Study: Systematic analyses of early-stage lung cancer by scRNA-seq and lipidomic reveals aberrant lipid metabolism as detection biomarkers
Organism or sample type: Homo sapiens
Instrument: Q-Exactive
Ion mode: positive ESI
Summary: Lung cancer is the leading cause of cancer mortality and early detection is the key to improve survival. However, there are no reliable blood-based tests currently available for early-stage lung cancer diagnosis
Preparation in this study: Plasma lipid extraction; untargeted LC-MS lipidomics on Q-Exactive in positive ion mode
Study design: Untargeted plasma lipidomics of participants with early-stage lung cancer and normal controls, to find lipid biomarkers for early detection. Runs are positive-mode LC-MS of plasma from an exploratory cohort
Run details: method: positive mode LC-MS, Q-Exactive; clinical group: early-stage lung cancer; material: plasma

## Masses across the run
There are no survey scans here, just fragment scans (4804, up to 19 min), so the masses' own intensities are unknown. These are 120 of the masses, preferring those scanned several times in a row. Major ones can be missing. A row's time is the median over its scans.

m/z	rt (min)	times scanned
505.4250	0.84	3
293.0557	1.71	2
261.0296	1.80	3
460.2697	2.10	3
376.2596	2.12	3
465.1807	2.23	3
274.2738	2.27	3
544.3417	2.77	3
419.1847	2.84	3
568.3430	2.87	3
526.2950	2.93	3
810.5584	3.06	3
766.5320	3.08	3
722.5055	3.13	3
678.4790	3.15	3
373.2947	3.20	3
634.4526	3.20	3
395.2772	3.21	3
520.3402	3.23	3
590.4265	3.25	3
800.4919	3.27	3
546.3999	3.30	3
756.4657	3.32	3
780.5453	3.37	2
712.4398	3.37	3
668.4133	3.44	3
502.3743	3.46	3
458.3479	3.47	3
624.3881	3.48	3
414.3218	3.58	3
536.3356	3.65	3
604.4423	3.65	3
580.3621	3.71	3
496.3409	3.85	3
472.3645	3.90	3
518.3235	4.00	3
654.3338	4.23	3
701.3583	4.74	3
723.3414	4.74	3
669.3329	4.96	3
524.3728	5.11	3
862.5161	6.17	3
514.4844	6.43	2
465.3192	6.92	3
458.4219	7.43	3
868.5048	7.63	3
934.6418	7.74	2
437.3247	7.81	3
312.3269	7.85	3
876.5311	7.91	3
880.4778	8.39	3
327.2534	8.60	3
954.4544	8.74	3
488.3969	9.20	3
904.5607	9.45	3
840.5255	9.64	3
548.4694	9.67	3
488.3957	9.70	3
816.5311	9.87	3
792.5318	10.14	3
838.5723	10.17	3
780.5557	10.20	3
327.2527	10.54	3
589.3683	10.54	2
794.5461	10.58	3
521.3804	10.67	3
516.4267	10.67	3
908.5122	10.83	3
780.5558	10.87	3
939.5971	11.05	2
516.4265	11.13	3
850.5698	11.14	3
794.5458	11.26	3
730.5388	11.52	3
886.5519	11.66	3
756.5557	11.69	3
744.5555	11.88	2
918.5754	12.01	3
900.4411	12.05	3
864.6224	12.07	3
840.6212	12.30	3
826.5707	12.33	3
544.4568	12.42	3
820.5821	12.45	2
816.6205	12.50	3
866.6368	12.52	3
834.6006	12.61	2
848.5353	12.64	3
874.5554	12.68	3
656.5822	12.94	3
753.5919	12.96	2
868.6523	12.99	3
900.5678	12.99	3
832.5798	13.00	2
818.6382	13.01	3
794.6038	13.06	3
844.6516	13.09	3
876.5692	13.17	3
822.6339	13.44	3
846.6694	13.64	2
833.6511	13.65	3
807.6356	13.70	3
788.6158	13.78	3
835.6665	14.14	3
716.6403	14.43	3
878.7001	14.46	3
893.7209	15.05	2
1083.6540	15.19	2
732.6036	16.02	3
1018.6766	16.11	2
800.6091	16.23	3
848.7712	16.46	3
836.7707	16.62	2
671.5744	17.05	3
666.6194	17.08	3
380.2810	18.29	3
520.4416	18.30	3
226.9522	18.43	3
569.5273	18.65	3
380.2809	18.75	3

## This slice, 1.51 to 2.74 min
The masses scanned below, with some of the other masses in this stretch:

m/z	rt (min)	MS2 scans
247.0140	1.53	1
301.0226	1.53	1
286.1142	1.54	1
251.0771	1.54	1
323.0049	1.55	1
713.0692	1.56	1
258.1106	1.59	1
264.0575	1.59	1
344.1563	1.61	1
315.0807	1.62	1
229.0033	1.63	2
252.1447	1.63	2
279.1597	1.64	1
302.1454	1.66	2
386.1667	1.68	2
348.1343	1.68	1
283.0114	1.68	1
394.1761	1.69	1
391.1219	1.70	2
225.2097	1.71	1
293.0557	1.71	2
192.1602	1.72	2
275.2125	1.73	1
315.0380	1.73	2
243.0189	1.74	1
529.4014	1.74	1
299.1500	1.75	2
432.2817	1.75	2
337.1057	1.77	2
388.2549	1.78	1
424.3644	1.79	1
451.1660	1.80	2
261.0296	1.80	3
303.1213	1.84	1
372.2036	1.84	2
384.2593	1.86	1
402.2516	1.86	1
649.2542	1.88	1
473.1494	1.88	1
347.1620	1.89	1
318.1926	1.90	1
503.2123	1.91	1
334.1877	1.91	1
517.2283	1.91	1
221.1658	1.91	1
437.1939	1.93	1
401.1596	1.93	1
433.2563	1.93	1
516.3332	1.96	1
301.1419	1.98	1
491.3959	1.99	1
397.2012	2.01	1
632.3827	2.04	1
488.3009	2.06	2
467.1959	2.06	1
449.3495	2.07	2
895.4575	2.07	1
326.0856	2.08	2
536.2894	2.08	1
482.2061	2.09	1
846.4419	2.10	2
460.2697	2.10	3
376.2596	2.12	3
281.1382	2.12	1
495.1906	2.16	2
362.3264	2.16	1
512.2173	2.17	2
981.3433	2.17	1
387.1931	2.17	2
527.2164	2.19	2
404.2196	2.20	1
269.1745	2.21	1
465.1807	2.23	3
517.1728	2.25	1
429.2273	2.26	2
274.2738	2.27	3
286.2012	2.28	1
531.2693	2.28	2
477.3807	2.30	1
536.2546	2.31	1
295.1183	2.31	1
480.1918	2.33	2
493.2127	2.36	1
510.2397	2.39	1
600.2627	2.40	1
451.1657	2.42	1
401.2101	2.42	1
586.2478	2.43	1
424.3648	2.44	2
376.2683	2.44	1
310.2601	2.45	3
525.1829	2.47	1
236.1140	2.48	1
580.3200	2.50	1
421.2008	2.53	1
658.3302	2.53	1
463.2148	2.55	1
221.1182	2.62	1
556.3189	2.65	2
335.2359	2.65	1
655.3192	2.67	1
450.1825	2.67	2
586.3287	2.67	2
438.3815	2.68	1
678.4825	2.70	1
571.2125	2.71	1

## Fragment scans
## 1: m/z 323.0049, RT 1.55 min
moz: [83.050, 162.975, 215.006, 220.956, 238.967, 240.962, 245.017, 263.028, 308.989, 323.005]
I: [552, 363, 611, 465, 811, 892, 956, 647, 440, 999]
Formula candidates: C16H10Cl2FO2+ 0.30. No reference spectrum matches.

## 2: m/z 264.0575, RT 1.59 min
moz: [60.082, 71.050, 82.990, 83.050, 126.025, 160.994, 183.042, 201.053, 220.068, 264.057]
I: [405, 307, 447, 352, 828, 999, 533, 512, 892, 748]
Mass differences fit CO2 to 220.068. Low-mass fragments fit 60.082 C3H10N+. No confident formula. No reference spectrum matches.

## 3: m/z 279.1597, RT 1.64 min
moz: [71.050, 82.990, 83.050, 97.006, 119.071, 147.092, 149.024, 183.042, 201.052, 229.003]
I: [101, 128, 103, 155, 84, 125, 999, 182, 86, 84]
C16H23O4+; most likely C16H22O4 as [M+H]+. No structure assigned. Estimated probability 0.81. Class: Benzene and substituted derivatives.
Peaks:
  71.050 = C4H7O+
  83.050 = C5H7O+
  119.071 = C5H11O3+
  149.024 = C8H5O3+
Ranked candidates for C16H22O4 [M+H]+:
  Octyl hydrogen phthalate, CCCCCCCCOC(=O)c1ccccc1C(=O)O 0.08
  Diisobutyl phthalate, CC(C)COC(=O)c1ccccc1C(=O)OCC(C)C 0.06
  Dibutyl phthalate, CCCCOC(=O)c1ccccc1C(=O)OCCCC 0.04
  other 0.82

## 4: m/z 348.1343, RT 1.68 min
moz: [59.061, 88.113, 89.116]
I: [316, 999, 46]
Low-mass fragments fit 88.113 C5H14N+, 59.061 C2H7N2+. Formula candidates: C20H18N3O3+ 0.53. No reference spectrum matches.

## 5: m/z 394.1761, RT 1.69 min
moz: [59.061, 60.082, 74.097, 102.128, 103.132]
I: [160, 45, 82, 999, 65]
Low-mass fragments fit 102.128 C6H16N+, 74.097 C4H12N+, 59.061 C2H7N2+. Formula candidates: C22H24N3O4+ 0.45. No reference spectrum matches.

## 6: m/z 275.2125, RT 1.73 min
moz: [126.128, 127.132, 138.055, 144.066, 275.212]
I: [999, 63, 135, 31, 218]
Low-mass fragments fit 126.128 C8H16N+. Formula candidates: C17H27N2O+ 0.36. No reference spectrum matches.

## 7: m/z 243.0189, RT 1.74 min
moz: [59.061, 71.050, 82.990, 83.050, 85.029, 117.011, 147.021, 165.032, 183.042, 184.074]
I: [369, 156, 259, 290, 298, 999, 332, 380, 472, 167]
Low-mass fragments fit 85.029 C4H5O2+, 71.050 C4H7O+. No confident formula. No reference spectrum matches.

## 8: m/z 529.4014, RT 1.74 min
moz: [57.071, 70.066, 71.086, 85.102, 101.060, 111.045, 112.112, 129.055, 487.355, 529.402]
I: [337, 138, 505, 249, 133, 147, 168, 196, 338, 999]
C32H53N2O4+; most likely C32H53N2O4 as [M]+. No structure assigned. Estimated probability 0.83.
Peaks:
  57.071 = C4H9+
  70.066 = C4H8N+
  71.086 = C5H11+
  85.102 = C6H13+
  101.060 = C5H9O2+
  111.045 = C6H7O2+
  112.112 = C7H14N+
  129.055 = C6H9O3+
  487.355 = C29H47N2O4+
  529.402 = C32H53N2O4+ (precursor)

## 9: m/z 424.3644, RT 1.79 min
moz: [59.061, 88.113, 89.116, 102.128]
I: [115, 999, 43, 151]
Low-mass fragments fit 102.128 C6H16N+, 88.113 C5H14N+, 59.061 C2H7N2+. No confident formula. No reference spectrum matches.

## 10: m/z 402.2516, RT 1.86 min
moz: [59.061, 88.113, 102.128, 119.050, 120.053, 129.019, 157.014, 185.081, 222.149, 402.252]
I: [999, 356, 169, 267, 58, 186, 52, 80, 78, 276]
Tentative composition C17H40NO7S+. This spectrum alone may not be enough to confirm it.

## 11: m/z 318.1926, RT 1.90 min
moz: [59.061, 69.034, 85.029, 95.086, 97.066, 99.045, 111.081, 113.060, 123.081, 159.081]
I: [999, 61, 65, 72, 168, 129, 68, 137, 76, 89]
Tentative composition C15H28NO6+. A better scan would help confirm this. Much of the strong signal is not assigned to this ion.

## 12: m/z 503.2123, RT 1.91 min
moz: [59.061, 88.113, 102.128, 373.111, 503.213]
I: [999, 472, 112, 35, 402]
Low-mass fragments fit 102.128 C6H16N+, 88.113 C5H14N+, 59.061 C2H7N2+. No confident formula. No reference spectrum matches.

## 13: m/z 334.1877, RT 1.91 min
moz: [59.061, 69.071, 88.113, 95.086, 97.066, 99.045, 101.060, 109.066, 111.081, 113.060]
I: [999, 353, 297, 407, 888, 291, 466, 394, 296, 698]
Ion formula C15H28NO7+; adduct and structure open. A better scan would help confirm this. Estimated probability 0.92.
Peaks:
  69.071 = C5H9+
  95.086 = C7H11+
  97.066 = C6H9O+
  99.045 = C5H7O2+
  101.060 = C5H9O2+
  109.066 = C7H9O+
  111.081 = C7H11O+
  113.060 = C6H9O2+

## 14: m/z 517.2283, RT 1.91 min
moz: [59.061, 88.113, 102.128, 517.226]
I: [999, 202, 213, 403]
Low-mass fragments fit 102.128 C6H16N+, 88.113 C5H14N+, 59.061 C2H7N2+. No confident formula. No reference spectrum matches.

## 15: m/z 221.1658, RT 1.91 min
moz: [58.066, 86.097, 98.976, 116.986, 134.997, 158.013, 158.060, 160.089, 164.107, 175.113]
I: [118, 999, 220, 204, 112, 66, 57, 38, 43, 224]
[M+H]+ of C13H20N2O, probably prilocaine, CCCNC(C)C(=O)Nc1ccccc1C. Estimated probability 0.83. Class: Carboxylic acids and derivatives.
Peaks:
  58.066 = C3H8N+
  86.097 = C5H12N+ (*C(C)NCCC)
  164.107 = C10H14NO+ (*C(C)C(=O)Nc1ccccc1C)
  175.113 = C12H15O+
Ranked candidates for C13H20N2O [M+H]+:
  prilocaine, CCCNC(C)C(=O)Nc1ccccc1C 0.83
  2-(diethylamino)-N-(2-methylphenyl)acetamide, CCN(CC)CC(=O)Nc1ccccc1C 0.05
  other 0.12

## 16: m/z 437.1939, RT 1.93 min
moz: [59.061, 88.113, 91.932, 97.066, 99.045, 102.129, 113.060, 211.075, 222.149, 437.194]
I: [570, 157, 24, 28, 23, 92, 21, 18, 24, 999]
Low-mass fragments fit 102.129 C6H16N+, 88.113 C5H14N+, 59.061 C2H7N2+. No confident formula. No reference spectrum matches.

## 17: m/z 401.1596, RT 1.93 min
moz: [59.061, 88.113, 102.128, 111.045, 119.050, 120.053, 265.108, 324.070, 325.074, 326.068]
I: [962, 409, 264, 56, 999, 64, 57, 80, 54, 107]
C22H25O7+; most likely C22H24O7 as [M+H]+. No structure assigned. Much of the strong signal is not assigned to this ion.

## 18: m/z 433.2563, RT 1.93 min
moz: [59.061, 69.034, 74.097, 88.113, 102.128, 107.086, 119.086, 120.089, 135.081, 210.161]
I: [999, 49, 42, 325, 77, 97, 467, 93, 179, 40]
Low-mass fragments fit 119.086 C9H11+, 107.086 C8H11+, 102.128 C6H16N+, 88.113 C5H14N+, 59.061 C2H7N2+. No confident formula. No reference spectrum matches.

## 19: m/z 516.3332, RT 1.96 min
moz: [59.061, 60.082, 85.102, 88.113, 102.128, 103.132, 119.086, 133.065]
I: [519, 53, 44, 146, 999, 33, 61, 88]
Low-mass fragments fit 119.086 C9H11+, 102.128 C6H16N+, 88.113 C5H14N+, 60.082 C3H10N+, 59.061 C2H7N2+. No confident formula. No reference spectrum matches.

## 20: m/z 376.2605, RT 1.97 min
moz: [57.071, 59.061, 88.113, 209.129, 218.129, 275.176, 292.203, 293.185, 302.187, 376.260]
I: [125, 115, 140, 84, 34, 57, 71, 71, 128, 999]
Tentatively CC(C)(C)C(=O)Nc1cc(NC(=O)C(C)(C)C)cc(NC(=O)C(C)(C)C)c1 (C21H33N3O3, [M+H]+). Estimated probability 0.66. Class: Benzene and substituted derivatives.
Peaks:
  57.071 = C4H9+
  59.061 = C2H7N2+
  88.113 = C5H14N+
  209.129 = C11H17N2O2+
  218.129 = C12H16N3O+
  275.176 = C16H23N2O2+
  292.203 = C16H26N3O2+
  293.185 = C16H25N2O3+
  302.187 = C17H24N3O2+
  376.260 = C21H34N3O3+ (precursor)
Ranked candidates for C21H33N3O3 [M+H]+:
  CC(C)(C)C(=O)Nc1cc(NC(=O)C(C)(C)C)cc(NC(=O)C(C)(C)C)c1 0.66
  CC(C)(C)C(=O)Nc1cccc(NC(=O)C(C)(C)C)c1NC(=O)C(C)(C)C 0.04
  N-[3,5-bis(2-methylbutanoylamino)phenyl]-2-methylbutanamide, CCC(C)C(=O)Nc1cc(NC(=O)C(C)CC)cc(NC(=O)C(C)CC)c1 0.04
  CC(C)CC(=O)Nc1cc(NC(=O)C(C)(C)C)cc(NC(=O)C(C)(C)C)c1 0.03
  other 0.23

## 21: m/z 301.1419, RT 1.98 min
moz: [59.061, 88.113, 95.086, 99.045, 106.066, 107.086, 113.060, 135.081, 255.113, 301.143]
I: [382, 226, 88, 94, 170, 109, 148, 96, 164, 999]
Tentative composition C13H21N2O6+. This spectrum alone may not be enough to confirm it. Estimated probability 0.70.
Peaks:
  59.061 = C2H7N2+
  88.113 = C5H14N+
  95.086 = C7H11+
  99.045 = C5H7O2+
  106.066 = C7H8N+
  107.086 = C8H11+
  113.060 = C6H9O2+
  135.081 = C9H11O+
  255.113 = C12H17NO5+•
  301.143 = C13H21N2O6+ (precursor)

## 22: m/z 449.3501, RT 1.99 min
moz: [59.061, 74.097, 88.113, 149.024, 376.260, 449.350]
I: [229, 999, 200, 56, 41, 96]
Low-mass fragments fit 88.113 C5H14N+, 74.097 C4H12N+, 59.061 C2H7N2+. Formula candidates: C25H45N4O3+ 0.42. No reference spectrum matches.

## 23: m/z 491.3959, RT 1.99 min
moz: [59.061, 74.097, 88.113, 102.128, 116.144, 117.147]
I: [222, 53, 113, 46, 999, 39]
Low-mass fragments fit 116.144 C7H18N+, 88.113 C5H14N+, 74.097 C4H12N+, 59.061 C2H7N2+. Formula candidates: C28H51N4O3+ 0.15. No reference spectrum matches.

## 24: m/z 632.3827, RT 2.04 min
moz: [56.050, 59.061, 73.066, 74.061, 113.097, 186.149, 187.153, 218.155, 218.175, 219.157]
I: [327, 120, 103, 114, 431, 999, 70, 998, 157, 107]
Low-mass fragments fit 74.061 C3H8NO+, 73.066 C4H9O+, 59.061 C2H7N2+, 56.050 C3H6N+. No confident formula. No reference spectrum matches.

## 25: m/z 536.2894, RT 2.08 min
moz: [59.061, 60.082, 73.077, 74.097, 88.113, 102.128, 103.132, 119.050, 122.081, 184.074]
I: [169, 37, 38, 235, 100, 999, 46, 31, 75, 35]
Low-mass fragments fit 122.081 C4H12NO3+, 102.128 C6H16N+, 88.113 C5H14N+, 74.097 C4H12N+, 59.061 C2H7N2+. No confident formula. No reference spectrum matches.

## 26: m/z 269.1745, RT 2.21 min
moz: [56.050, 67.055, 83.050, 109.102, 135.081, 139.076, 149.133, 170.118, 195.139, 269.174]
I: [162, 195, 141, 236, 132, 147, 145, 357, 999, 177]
C15H25O4+; most likely C15H24O4 as [M+H]+. No structure assigned. Estimated probability 0.87.
Peaks:
  67.055 = C5H7+
  83.050 = C5H7O+
  109.102 = C8H13+
  135.081 = C9H11O+
  139.076 = C8H11O2+
  149.133 = C11H17+
  195.139 = C12H19O2+
  269.174 = C15H25O4+ (precursor)

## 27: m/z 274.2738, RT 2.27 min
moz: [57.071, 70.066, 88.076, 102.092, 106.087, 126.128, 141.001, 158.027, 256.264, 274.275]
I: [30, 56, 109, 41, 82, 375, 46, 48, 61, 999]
Likely Lauryldiethanolamine, CCCCCCCCCCCCN(CCO)CCO or a close isomer (C16H35NO2, [M+H]+). Estimated probability 0.81.
Peaks:
  57.071 = C4H9+
  70.066 = C4H8N+
  88.076 = C4H10NO+
  102.092 = C5H12NO+
  106.087 = C4H12NO2+
  126.128 = C8H16N+
  256.264 = C16H34NO+
  274.275 = C16H36NO2+ (precursor)

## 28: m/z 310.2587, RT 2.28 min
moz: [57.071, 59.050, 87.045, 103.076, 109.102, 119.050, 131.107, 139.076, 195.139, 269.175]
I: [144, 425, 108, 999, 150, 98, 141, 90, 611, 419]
Low-mass fragments fit 109.102 C8H13+, 87.045 C4H7O2+, 59.050 C3H7O+, 57.071 C4H9+. No confident formula. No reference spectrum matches.

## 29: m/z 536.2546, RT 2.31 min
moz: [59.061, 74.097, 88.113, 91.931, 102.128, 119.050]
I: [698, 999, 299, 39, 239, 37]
Low-mass fragments fit 102.128 C6H16N+, 88.113 C5H14N+, 74.097 C4H12N+, 59.061 C2H7N2+. No confident formula. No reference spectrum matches.

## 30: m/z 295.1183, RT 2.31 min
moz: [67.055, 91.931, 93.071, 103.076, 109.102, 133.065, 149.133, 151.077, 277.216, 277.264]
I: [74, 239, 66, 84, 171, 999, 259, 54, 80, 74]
Tentative composition C15H19O6+. Estimated probability 0.57.
Peaks:
  67.055 = C5H7+
  93.071 = C7H9+
  103.076 = C5H11O2+
  109.102 = C8H13+
  133.065 = C9H9O+
  149.133 = C11H17+
  151.077 = C9H11O2+

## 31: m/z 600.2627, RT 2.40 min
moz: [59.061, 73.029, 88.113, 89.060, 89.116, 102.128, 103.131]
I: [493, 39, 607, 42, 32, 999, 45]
Low-mass fragments fit 102.128 C6H16N+, 88.113 C5H14N+, 59.061 C2H7N2+. Formula candidates: C23H42N3O15+ 0.15. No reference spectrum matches.

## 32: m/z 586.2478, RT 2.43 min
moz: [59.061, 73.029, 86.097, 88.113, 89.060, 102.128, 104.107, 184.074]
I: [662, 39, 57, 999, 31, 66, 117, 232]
Low-mass fragments fit 104.107 C5H14NO+, 102.128 C6H16N+, 88.113 C5H14N+, 86.097 C5H12N+, 59.061 C2H7N2+. No confident formula. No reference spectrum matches.

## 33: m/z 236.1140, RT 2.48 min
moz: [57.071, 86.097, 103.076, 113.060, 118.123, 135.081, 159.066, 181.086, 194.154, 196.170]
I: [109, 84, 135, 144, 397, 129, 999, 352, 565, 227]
Tentative composition C9H18NO6+. Estimated probability 0.72.
Peaks:
  57.071 = C4H9+
  103.076 = C5H11O2+
  113.060 = C6H9O2+
  159.066 = C7H11O4+

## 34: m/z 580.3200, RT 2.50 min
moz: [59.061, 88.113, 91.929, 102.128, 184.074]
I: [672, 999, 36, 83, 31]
Low-mass fragments fit 102.128 C6H16N+, 88.113 C5H14N+, 59.061 C2H7N2+. No confident formula. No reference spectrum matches.

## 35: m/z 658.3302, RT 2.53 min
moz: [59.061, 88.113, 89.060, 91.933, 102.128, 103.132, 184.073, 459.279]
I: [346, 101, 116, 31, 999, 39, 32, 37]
Low-mass fragments fit 102.128 C6H16N+, 89.060 C4H9O2+, 88.113 C5H14N+, 59.061 C2H7N2+. No confident formula. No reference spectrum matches.

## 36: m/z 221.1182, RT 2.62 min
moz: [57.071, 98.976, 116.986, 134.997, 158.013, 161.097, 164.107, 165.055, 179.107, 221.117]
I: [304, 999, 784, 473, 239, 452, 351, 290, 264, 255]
C13H17O3+; most likely C13H16O3 as [M+H]+. No structure assigned. Much of the strong signal is not assigned to this ion.

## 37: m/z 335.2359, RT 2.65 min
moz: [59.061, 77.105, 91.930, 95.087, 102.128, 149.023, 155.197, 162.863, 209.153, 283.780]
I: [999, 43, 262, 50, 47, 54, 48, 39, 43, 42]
Low-mass fragments fit 59.061 C2H7N2+. Formula candidates: C19H31N2O3+ 0.09. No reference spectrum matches.

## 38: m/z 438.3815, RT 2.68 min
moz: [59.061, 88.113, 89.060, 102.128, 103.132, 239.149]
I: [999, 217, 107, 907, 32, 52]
Tentative composition C23H52NO6+. Estimated probability 0.76. Class: Organooxygen compounds.
Peaks:
  239.149 = C10H23O6+

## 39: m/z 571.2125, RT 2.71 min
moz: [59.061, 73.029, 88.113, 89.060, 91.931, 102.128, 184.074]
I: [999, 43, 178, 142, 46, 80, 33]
Low-mass fragments fit 102.128 C6H16N+, 89.060 C4H9O2+, 88.113 C5H14N+, 59.061 C2H7N2+. Formula candidates: C29H35N2O8S+ 0.11; C25H35N2O13+ 0.09. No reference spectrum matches.

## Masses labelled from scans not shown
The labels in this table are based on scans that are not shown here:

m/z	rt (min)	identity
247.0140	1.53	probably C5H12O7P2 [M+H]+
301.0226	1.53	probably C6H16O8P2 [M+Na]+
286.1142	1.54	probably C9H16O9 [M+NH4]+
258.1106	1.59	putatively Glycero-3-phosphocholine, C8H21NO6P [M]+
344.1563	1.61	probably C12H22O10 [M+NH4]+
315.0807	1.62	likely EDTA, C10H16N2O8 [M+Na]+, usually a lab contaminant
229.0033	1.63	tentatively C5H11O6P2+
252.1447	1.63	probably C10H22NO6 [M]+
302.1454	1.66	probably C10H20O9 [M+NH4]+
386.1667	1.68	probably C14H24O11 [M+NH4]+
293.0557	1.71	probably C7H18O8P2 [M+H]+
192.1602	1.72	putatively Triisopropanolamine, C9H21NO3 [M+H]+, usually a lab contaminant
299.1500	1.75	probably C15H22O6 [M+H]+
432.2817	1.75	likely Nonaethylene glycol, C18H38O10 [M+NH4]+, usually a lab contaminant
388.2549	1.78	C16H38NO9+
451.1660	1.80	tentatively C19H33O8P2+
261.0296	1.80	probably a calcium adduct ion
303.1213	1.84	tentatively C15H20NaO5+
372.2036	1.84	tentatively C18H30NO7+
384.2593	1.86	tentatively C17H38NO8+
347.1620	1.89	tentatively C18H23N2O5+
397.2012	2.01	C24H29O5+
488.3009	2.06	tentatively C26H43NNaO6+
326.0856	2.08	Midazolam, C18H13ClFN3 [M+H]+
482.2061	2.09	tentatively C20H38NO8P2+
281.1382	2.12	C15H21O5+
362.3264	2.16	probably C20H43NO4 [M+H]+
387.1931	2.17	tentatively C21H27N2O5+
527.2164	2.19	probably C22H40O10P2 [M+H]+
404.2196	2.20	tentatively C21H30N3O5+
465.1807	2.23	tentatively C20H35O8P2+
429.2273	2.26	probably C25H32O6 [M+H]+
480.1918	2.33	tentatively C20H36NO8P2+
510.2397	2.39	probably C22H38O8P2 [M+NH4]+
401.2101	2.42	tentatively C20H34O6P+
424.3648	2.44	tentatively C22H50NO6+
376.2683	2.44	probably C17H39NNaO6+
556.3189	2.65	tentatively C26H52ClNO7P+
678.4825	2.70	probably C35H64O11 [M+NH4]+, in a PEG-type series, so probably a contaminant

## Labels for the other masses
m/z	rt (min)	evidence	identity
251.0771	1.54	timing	probably [M+H-H2O]+ of the molecule that gives 286.1142 (C9H16O9)
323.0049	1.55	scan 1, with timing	probably [M+2Na-H]+ of the molecule that gives 301.0226 (C6H16O8P2)
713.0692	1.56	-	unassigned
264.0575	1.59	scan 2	unassigned
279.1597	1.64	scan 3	probably C16H22O4 [M+H]+
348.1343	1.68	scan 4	unassigned
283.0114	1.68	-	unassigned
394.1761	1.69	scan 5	unassigned
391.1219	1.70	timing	probably [M+Na]+ of the molecule that gives 386.1667 (C14H24O11)
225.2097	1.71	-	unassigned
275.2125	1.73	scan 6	unassigned
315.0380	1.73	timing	probably [M+Na]+ of the molecule that gives 293.0557 (C7H18O8P2)
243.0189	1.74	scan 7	unassigned
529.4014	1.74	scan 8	probably C32H53N2O4 [M]+
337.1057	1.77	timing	probably [M+K]+ of the molecule that gives 299.1500 (C15H22O6)
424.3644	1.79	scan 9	unassigned
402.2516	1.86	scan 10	tentatively C17H40NO7S+
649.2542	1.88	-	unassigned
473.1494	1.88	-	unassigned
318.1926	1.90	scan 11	tentatively C15H28NO6+ (the spectrum may be mixed)
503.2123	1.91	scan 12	unassigned
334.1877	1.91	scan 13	probably C15H28NO7+
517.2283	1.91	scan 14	unassigned
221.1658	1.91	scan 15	likely prilocaine, C13H20N2O [M+H]+
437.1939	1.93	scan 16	unassigned
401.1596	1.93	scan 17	probably C22H24O7 [M+H]+ (the spectrum may be mixed)
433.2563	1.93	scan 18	unassigned
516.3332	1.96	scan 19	unassigned
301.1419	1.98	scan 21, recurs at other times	tentatively C13H21N2O6+ (perhaps background, or a peak's tail)
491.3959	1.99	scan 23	unassigned
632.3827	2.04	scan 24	unassigned
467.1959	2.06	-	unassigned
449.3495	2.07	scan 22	unassigned
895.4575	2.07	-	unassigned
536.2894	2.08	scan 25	unassigned
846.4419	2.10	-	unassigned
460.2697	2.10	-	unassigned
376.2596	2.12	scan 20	tentatively CC(C)(C)C(=O)Nc1cc(NC(=O)C(C)(C)C)cc(NC(=O)C(C)(C)C)c1, C21H33N3O3 [M+H]+, usually a lab contaminant
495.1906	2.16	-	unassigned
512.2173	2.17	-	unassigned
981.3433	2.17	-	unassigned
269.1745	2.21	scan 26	probably C15H24O4 [M+H]+
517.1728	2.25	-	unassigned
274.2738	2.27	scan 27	likely Lauryldiethanolamine or an isomer, C16H35NO2 [M+H]+, usually a lab contaminant
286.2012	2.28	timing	probably [M+NH4]+ of the molecule that gives 269.1745 (C15H24O4)
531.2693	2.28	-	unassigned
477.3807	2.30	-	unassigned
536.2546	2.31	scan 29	unassigned
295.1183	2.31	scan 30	tentatively C15H19O6+
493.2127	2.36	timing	probably [M+H]+ of the molecule that gives 510.2397 (C22H38O8P2)
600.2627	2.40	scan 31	unassigned
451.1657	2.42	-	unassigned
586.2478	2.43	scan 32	unassigned
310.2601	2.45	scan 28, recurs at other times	unassigned (perhaps background, or a peak's tail)
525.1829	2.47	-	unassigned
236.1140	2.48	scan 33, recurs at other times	tentatively C9H18NO6+ (perhaps background, or a peak's tail)
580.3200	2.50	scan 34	unassigned
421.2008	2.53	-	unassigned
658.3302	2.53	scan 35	unassigned
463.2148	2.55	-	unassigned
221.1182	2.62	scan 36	probably C13H16O3 [M+H]+ (the spectrum may be mixed)
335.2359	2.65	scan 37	unassigned
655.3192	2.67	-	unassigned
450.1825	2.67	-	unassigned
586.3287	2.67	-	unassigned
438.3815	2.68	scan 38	tentatively C23H52NO6+
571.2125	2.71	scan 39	unassigned

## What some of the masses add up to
- At 1.53 min, 2 masses probably come from one molecule, C6H16O8P2: 301.0226 [M+Na]+ and 323.0049 [M+2Na-H]+.
- At 1.54 min, 2 masses probably come from one molecule, C9H16O9: 286.1142 [M+NH4]+ and 251.0771 [M+H-H2O]+.
- At 1.68 min, 2 masses probably come from one molecule, C14H24O11: 386.1667 [M+NH4]+ and 391.1219 [M+Na]+.
- At 1.71 min, 2 masses probably come from one molecule, C7H18O8P2: 293.0557 [M+H]+ and 315.0380 [M+Na]+.
- At 1.75 min, 2 masses probably come from one molecule, C15H22O6: 299.1500 [M+H]+ and 337.1057 [M+K]+.
- At 2.21 min, 2 masses probably come from one molecule, C15H24O4: 269.1745 [M+H]+ and 286.2012 [M+NH4]+.
- At 2.39 min, 2 masses probably come from one molecule, C22H38O8P2: 510.2397 [M+NH4]+ and 493.2127 [M+H]+.